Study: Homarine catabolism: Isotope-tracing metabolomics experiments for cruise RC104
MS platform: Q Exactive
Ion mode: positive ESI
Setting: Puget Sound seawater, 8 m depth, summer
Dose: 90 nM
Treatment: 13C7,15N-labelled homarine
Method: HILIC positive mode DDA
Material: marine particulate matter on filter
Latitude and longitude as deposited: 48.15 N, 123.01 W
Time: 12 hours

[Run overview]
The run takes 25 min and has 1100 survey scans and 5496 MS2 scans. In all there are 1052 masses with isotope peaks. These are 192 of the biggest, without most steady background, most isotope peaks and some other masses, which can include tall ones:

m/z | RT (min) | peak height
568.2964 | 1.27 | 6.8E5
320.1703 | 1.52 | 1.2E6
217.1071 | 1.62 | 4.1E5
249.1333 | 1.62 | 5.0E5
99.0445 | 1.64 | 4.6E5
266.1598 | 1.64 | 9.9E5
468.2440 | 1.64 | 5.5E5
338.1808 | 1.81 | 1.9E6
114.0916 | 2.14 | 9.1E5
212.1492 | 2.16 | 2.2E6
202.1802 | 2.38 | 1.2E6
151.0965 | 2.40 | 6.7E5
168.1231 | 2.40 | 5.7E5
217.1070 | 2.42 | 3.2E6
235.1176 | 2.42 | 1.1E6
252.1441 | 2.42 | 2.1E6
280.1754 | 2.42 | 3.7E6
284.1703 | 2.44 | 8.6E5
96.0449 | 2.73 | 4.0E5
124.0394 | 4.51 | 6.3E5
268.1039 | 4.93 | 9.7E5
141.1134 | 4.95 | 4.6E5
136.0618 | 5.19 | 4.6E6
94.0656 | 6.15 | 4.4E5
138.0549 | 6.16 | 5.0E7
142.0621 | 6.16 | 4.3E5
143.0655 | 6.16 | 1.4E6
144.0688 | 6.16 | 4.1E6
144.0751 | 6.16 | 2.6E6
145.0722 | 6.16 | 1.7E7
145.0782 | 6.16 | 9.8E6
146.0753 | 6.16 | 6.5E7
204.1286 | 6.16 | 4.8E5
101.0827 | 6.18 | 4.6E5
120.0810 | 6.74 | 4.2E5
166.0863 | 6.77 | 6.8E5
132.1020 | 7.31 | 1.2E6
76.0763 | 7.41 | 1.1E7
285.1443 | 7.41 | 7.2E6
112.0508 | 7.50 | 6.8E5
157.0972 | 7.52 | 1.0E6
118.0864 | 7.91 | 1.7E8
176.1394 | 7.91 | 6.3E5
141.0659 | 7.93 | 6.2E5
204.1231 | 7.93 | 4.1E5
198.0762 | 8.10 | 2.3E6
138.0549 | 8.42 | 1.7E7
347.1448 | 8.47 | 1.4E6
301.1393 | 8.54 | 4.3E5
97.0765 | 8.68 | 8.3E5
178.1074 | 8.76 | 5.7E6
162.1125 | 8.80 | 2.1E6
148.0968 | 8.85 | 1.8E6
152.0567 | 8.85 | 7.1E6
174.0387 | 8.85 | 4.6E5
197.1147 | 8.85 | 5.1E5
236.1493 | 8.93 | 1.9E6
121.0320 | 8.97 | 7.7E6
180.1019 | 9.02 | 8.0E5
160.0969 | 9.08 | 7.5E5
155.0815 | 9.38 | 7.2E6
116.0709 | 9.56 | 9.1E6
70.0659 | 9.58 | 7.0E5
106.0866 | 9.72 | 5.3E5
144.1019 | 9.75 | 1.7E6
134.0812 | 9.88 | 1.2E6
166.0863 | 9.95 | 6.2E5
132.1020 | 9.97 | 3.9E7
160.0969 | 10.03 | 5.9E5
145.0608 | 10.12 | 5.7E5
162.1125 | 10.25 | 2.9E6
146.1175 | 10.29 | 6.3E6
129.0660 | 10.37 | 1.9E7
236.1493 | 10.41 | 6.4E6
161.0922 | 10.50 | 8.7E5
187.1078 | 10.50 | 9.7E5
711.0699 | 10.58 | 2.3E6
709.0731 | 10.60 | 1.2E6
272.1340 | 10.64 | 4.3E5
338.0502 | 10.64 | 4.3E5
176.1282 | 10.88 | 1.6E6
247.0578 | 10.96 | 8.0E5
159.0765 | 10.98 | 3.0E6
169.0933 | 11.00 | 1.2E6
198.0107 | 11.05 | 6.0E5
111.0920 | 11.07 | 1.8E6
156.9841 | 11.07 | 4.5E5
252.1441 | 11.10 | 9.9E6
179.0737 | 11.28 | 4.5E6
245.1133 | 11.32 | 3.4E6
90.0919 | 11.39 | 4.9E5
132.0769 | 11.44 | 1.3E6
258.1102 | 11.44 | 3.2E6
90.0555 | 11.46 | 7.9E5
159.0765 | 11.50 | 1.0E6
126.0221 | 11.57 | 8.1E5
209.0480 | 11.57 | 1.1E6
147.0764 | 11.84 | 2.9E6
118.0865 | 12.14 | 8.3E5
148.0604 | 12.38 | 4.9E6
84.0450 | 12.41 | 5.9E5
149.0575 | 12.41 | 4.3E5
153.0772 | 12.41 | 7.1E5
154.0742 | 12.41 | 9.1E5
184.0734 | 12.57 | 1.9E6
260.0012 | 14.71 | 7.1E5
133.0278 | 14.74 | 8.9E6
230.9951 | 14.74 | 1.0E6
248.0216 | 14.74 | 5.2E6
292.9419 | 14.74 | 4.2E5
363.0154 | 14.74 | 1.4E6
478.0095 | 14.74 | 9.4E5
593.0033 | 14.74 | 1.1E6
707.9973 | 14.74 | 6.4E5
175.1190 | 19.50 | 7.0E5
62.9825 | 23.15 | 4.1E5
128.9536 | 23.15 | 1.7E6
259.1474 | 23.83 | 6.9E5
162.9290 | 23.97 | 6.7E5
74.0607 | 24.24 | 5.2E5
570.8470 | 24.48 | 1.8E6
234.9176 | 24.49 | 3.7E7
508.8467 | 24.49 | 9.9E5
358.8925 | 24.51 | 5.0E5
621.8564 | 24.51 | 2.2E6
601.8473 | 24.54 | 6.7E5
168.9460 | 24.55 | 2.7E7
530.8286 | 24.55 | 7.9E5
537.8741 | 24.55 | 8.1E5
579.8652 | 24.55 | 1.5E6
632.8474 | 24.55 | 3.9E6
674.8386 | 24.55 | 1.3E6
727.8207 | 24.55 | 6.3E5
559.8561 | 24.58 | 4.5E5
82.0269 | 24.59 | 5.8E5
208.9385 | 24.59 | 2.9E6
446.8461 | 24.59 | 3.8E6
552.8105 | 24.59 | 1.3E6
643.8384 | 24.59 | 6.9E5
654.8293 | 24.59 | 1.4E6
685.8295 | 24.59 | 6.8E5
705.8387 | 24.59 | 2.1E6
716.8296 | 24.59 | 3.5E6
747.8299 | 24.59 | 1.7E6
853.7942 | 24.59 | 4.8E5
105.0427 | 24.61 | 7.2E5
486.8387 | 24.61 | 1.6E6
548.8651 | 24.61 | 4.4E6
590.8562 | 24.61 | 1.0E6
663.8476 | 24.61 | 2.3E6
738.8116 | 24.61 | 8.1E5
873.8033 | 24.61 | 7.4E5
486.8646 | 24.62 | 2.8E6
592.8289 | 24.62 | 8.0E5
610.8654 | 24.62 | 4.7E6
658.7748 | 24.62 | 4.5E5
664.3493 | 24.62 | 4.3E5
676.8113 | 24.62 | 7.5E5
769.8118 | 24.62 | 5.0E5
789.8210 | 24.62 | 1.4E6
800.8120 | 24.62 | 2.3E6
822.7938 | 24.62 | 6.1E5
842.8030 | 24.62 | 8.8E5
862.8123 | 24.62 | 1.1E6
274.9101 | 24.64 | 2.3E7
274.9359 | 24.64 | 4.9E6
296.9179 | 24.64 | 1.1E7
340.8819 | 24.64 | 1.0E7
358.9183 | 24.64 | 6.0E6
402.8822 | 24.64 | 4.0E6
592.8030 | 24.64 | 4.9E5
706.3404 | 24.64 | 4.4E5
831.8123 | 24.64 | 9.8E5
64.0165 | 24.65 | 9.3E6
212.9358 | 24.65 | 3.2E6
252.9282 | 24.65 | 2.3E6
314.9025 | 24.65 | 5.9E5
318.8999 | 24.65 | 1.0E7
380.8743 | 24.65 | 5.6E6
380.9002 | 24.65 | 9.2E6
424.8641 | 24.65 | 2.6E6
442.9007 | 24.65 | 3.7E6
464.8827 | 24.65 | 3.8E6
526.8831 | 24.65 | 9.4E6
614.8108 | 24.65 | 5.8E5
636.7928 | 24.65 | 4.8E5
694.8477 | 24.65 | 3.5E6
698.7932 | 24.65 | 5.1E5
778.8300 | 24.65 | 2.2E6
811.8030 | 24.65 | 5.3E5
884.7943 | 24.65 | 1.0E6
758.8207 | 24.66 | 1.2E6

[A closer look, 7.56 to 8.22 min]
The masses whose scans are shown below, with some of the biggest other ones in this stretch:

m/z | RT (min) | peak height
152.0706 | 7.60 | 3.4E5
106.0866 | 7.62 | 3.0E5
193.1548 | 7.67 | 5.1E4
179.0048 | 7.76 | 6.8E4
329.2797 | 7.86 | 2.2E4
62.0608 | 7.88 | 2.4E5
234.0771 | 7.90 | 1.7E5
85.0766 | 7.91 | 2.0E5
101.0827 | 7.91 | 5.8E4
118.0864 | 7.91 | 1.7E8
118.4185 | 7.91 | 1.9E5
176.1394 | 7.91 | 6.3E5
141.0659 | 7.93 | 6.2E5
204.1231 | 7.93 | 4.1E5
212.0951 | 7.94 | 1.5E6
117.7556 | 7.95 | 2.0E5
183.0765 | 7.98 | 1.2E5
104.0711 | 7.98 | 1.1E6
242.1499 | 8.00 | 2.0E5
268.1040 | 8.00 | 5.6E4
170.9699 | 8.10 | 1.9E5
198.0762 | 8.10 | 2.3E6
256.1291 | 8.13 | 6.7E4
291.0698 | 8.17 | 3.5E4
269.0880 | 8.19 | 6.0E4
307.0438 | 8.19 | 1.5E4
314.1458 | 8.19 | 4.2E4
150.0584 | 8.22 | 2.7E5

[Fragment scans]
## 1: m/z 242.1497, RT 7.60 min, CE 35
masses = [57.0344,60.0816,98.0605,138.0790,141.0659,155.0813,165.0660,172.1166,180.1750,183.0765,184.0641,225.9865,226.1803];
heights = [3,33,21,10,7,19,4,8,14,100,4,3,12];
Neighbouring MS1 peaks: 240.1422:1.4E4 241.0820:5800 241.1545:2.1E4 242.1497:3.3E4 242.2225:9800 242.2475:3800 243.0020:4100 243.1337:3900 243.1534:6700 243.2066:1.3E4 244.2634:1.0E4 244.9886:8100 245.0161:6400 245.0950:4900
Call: Losses from the precursor: C3H9N to 183.0765. Low-mass fragments fit 141.0659 C6H9N2O2+, 98.0605 C5H8NO+. No confident formula. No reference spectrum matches.

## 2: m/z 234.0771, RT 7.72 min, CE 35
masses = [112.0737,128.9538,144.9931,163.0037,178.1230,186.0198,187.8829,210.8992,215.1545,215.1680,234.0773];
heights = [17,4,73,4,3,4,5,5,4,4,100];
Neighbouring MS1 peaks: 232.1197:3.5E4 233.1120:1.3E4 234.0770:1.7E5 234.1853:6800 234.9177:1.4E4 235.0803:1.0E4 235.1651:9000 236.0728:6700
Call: [M+Na]+ of C7H17NO4S; best candidate, uncertain: C[N+](C)(CCO)CCCS(=O)(=O)[O-]. Class: Organic sulfonic acids and derivatives.
Structure candidates for C7H17NO4S [M+Na]+, most likely first:
C[N+](C)(CCO)CCCS(=O)(=O)[O-] 0.54
none of these 0.46
Peak formulas, by exact mass:
112.0737 C4H11NNaO+ (C3H6O3S lost)
144.9931 C3H6NaO3S+ (C4H11NO lost)
163.0037 C3H8NaO4S+ (C4H9N lost)
234.0773 C7H17NNaO4S+ precursor

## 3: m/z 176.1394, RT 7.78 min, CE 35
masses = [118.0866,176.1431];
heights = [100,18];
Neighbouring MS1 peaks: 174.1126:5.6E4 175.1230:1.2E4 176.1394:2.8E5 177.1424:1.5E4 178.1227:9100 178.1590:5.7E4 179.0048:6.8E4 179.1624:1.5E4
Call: Best ion formula, uncertain: C7H18N3O2+.
Structure candidates for C7H17N3O2 [M+H]+, most likely first:
3-[bis(2-hydroxyethyl)amino]propanimidamide, N=C(N)CCN(CCO)CCO 0.18
none of these 0.82
Peak formulas, by exact mass:
118.0866 C5H12NO2+ (C2H6N2 lost)

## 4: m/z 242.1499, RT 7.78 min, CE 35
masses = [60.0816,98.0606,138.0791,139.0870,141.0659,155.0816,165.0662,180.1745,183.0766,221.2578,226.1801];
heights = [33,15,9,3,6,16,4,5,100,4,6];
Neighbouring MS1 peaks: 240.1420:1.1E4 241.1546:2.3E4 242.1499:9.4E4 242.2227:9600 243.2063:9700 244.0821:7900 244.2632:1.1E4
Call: Losses from the precursor: C3H9N to 183.0766. Low-mass fragments fit 155.0816 C7H11N2O2+, 141.0659 C6H9N2O2+, 98.0606 C5H8NO+. No confident formula. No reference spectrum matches.

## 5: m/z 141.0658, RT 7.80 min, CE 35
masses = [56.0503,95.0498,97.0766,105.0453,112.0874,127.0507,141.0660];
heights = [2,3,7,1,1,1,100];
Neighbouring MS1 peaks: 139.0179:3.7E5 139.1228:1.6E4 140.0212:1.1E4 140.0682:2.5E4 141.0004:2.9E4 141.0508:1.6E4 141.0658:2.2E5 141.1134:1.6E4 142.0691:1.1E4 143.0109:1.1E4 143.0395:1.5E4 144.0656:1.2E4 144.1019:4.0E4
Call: Likely formula C6H8N2O2 ([M+H]+, ion C6H9N2O2+).
Peak formulas, by exact mass:
56.0503 C3H6N+ (C3H3NO2 lost)
97.0766 C5H9N2+ (CO2 lost)
105.0453 C6H5N2+ (2 H2O lost)
127.0507 C5H7N2O2+ (CH2 lost)
141.0660 C6H9N2O2+ precursor

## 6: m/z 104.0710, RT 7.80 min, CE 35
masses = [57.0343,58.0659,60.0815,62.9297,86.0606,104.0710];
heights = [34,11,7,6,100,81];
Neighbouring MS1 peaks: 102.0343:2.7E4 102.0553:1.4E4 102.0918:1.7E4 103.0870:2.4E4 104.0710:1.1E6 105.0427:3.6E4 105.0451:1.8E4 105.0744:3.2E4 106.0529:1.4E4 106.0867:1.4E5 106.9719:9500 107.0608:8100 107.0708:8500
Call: Likely 3-aminoisobutanoic acid, CC(CN)C(=O)O (C4H9NO2, [M+H]+).
Structure candidates for C4H9NO2 [M+H]+, most likely first:
3-aminoisobutanoic acid, CC(CN)C(=O)O 0.80
none of these 0.20
Peak formulas, by exact mass:
57.0343 C3H5O+ (CH5NO lost)
58.0659 C3H8N+ (CH2O2 lost)
60.0815 C3H10N+ (CO2 lost)
86.0606 C4H8NO+ (H2O lost)
104.0710 C4H10NO2+ precursor

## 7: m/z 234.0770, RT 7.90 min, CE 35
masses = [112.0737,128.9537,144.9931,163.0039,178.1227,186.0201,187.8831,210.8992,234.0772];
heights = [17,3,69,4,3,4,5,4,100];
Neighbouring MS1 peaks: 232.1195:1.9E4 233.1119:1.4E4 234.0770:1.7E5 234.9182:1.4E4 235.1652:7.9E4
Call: [M+Na]+ of C7H17NO4S; best candidate, uncertain: C[N+](C)(CCO)CCCS(=O)(=O)[O-]. Class: Organic sulfonic acids and derivatives.
Structure candidates for C7H17NO4S [M+Na]+, most likely first:
C[N+](C)(CCO)CCCS(=O)(=O)[O-] 0.54
none of these 0.46
Peak formulas, by exact mass:
112.0737 C4H11NNaO+ (C3H6O3S lost)
144.9931 C3H6NaO3S+ (C4H11NO lost)
163.0039 C3H8NaO4S+ (C4H9N lost)
234.0772 C7H17NNaO4S+ precursor

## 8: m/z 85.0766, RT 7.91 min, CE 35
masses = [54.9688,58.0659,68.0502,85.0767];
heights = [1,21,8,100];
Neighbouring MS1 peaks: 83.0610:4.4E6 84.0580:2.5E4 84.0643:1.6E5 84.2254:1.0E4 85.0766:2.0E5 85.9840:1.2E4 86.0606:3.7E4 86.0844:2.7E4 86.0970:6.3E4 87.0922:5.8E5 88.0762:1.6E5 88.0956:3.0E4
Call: The ion is C4H9N2+.
Peak formulas, by exact mass:
58.0659 C3H8N+ (HCN lost)
68.0502 C4H6N+ (NH3 lost)
85.0767 C4H9N2+ precursor

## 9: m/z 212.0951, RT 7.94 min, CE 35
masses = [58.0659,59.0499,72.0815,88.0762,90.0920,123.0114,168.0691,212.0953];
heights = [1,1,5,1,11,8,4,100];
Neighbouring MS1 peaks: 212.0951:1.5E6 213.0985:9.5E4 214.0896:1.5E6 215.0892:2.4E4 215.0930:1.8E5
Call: The ion is C7H18NO4S+. Class: Organic sulfonic acids and derivatives.
Peak formulas, by exact mass:
58.0659 C3H8N+ (C4H10O4S lost)
59.0499 C3H7O+ (C4H11NO3S lost)
72.0815 C4H10N+ (C3H8O4S lost)
88.0762 C4H10NO+ (C3H8O3S lost)
90.0920 C4H12NO+ (C3H6O3S lost)
123.0114 C3H7O3S+ (C4H11NO lost)
168.0691 C5H14NO3S+ (C2H4O lost)
212.0953 C7H18NO4S+ precursor

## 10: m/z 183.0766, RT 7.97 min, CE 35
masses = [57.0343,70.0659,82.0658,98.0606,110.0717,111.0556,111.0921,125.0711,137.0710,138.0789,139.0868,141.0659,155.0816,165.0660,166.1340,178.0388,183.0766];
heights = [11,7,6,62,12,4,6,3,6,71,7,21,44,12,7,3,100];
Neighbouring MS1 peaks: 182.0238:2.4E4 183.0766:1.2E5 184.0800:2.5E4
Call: The ion is C8H11N2O3+.
Peak formulas, by exact mass:
57.0343 C3H5O+ (C5H6N2O2 lost)
70.0659 C4H8N+ (C4H3NO3 lost)
82.0658 C5H8N+ (C3H3NO3 lost)
98.0606 C5H8NO+ (C3H3NO2 lost)
111.0556 C5H7N2O+ (C3H4O2 lost)
111.0921 C6H11N2+ (C2O3 lost)
125.0711 C6H9N2O+ (C2H2O2 lost)
137.0710 C7H9N2O+ (CH2O2 lost)
138.0789 C7H10N2O+•
139.0868 C7H11N2O+ (CO2 lost)
141.0659 C6H9N2O2+ (C2H2O lost)
155.0816 C7H11N2O2+ (CO lost)
165.0660 C8H9N2O2+ (H2O lost)
183.0766 C8H11N2O3+ precursor

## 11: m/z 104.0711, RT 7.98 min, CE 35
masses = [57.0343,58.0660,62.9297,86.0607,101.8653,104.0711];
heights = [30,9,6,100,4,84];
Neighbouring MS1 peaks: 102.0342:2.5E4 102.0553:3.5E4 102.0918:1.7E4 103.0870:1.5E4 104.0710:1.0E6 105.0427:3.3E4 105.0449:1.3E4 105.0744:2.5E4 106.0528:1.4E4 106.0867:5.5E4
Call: Likely 3-aminoisobutanoic acid, CC(CN)C(=O)O (C4H9NO2, [M+H]+).
Structure candidates for C4H9NO2 [M+H]+, most likely first:
3-aminoisobutanoic acid, CC(CN)C(=O)O 0.80
none of these 0.20
Peak formulas, by exact mass:
57.0343 C3H5O+ (CH5NO lost)
58.0660 C3H8N+ (CH2O2 lost)
86.0607 C4H8NO+ (H2O lost)
104.0711 C4H10NO2+ precursor

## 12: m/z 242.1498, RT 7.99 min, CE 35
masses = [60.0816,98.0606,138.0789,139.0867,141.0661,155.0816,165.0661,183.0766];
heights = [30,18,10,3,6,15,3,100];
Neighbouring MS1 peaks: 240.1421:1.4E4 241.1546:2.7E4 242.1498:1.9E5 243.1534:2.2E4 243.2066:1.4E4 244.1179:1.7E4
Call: Formula C11H19N3O3 ([M+H]+), rings plus double bonds: 4. No structure assigned.
Peak formulas, by exact mass:
60.0816 C3H10N+ (C8H10N2O3 lost)
98.0606 C5H8NO+ (C6H12N2O2 lost)
138.0789 C7H10N2O+•
141.0661 C6H9N2O2+ (C5H11NO lost)
155.0816 C7H11N2O2+ (C4H9NO lost)
183.0766 C8H11N2O3+ (C3H9N lost)

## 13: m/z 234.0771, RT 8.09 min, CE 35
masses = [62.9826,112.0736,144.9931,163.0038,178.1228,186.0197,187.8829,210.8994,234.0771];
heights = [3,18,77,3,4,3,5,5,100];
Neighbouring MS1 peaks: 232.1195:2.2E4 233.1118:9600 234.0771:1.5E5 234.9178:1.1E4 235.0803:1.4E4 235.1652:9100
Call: [M+Na]+ of C7H17NO4S; best candidate, uncertain: C[N+](C)(CCO)CCCS(=O)(=O)[O-]. Class: Organic sulfonic acids and derivatives.
Structure candidates for C7H17NO4S [M+Na]+, most likely first:
C[N+](C)(CCO)CCCS(=O)(=O)[O-] 0.54
none of these 0.46
Peak formulas, by exact mass:
112.0736 C4H11NNaO+ (C3H6O3S lost)
144.9931 C3H6NaO3S+ (C4H11NO lost)
234.0771 C7H17NNaO4S+ precursor

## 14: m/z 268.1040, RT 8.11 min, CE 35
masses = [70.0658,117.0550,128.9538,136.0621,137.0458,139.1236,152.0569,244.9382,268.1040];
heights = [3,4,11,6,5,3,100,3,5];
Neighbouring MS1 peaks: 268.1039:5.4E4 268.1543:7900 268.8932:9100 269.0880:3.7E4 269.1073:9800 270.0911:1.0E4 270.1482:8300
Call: Likely formula C10H13N5O4 ([M+H]+, ion C10H14N5O4+). Class: Purine nucleosides.
Structure candidates for C10H13N5O4 [M+H]+, most likely first:
2'-Deoxyguanosine, N=c1nc(O)c2ncn(C3CC(O)C(CO)O3)c2[nH]1 0.17
Nc1nc(=O)[nH]c2c1ncn2C1CC(O)C(CO)O1 0.04
none of these 0.79
Peak formulas, by exact mass:
136.0621 C5H6N5+ (C5H8O4 lost)
137.0458 C5H5N4O+ (C5H9NO3 lost)
152.0569 C5H6N5O+ (C5H8O3 lost)
268.1040 C10H14N5O4+ precursor

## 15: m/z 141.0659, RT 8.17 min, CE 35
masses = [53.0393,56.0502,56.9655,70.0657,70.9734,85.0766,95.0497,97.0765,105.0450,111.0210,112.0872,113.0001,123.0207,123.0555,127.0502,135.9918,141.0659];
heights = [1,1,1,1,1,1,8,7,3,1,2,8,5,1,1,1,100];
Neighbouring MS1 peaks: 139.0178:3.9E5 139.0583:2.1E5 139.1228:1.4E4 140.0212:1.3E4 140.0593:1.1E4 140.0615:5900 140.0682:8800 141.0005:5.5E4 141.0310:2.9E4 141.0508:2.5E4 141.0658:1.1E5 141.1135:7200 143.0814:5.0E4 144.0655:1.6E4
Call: Likely formula C6H8N2O2 ([M+H]+, ion C6H9N2O2+). The spectrum may be mixed.

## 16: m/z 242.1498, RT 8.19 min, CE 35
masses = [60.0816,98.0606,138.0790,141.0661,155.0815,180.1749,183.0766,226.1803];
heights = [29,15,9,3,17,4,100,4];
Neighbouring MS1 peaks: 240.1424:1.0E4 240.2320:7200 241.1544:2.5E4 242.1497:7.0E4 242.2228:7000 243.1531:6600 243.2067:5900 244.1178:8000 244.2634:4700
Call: Losses from the precursor: C3H9N to 183.0766. Ranked ion formulas (unconfirmed): C11H20N3O3+ 0.77. Top candidate: [M+H]+ of C11H19N3O3. Under C11H20N3O3+: fragments: 183.0766 C8H11N2O3+, 155.0815 C7H11N2O2+, 98.0606 C5H8NO+, 60.0816 C3H10N+. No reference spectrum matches.

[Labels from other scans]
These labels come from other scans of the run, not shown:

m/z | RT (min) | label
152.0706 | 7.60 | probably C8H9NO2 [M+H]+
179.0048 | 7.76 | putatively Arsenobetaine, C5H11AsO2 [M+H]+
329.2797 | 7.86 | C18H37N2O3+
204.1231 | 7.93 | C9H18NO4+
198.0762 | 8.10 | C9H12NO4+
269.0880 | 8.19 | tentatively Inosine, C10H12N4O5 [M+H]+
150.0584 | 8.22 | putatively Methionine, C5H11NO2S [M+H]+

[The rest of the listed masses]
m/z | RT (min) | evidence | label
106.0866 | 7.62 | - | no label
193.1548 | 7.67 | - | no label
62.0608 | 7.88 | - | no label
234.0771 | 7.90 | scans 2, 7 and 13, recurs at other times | tentatively C[N+](C)(CCO)CCCS(=O)(=O)[O-], C7H17NO4S [M+Na]+, usually a lab contaminant (perhaps background, or a peak's tail)
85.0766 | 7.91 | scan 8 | C4H9N2+
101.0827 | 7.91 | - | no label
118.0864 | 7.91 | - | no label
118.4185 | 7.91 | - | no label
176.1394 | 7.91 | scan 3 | tentatively C7H18N3O2+
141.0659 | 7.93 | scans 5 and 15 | probably C6H8N2O2 [M+H]+
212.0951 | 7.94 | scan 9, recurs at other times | C7H18NO4S+ (perhaps background, or a peak's tail)
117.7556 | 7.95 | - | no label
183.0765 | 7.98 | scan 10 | C8H11N2O3+
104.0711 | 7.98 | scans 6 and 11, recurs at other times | likely 3-aminoisobutanoic acid, C4H9NO2 [M+H]+ (perhaps background, or a peak's tail)
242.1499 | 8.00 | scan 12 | probably C11H19N3O3 [M+H]+
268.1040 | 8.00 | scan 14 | probably C10H13N5O4 [M+H]+
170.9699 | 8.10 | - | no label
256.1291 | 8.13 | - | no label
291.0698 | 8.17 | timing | probably [M+Na]+ of the molecule that gives 269.0880 (tentatively Inosine)
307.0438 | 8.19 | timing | probably [M+K]+ of the molecule that gives 269.0880 (tentatively Inosine)
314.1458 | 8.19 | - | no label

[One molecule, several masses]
- At 8.19 min, 3 masses probably come from one molecule, tentatively Inosine (C10H12N4O5): 269.0880 [M+H]+, 291.0698 [M+Na]+ and 307.0438 [M+K]+.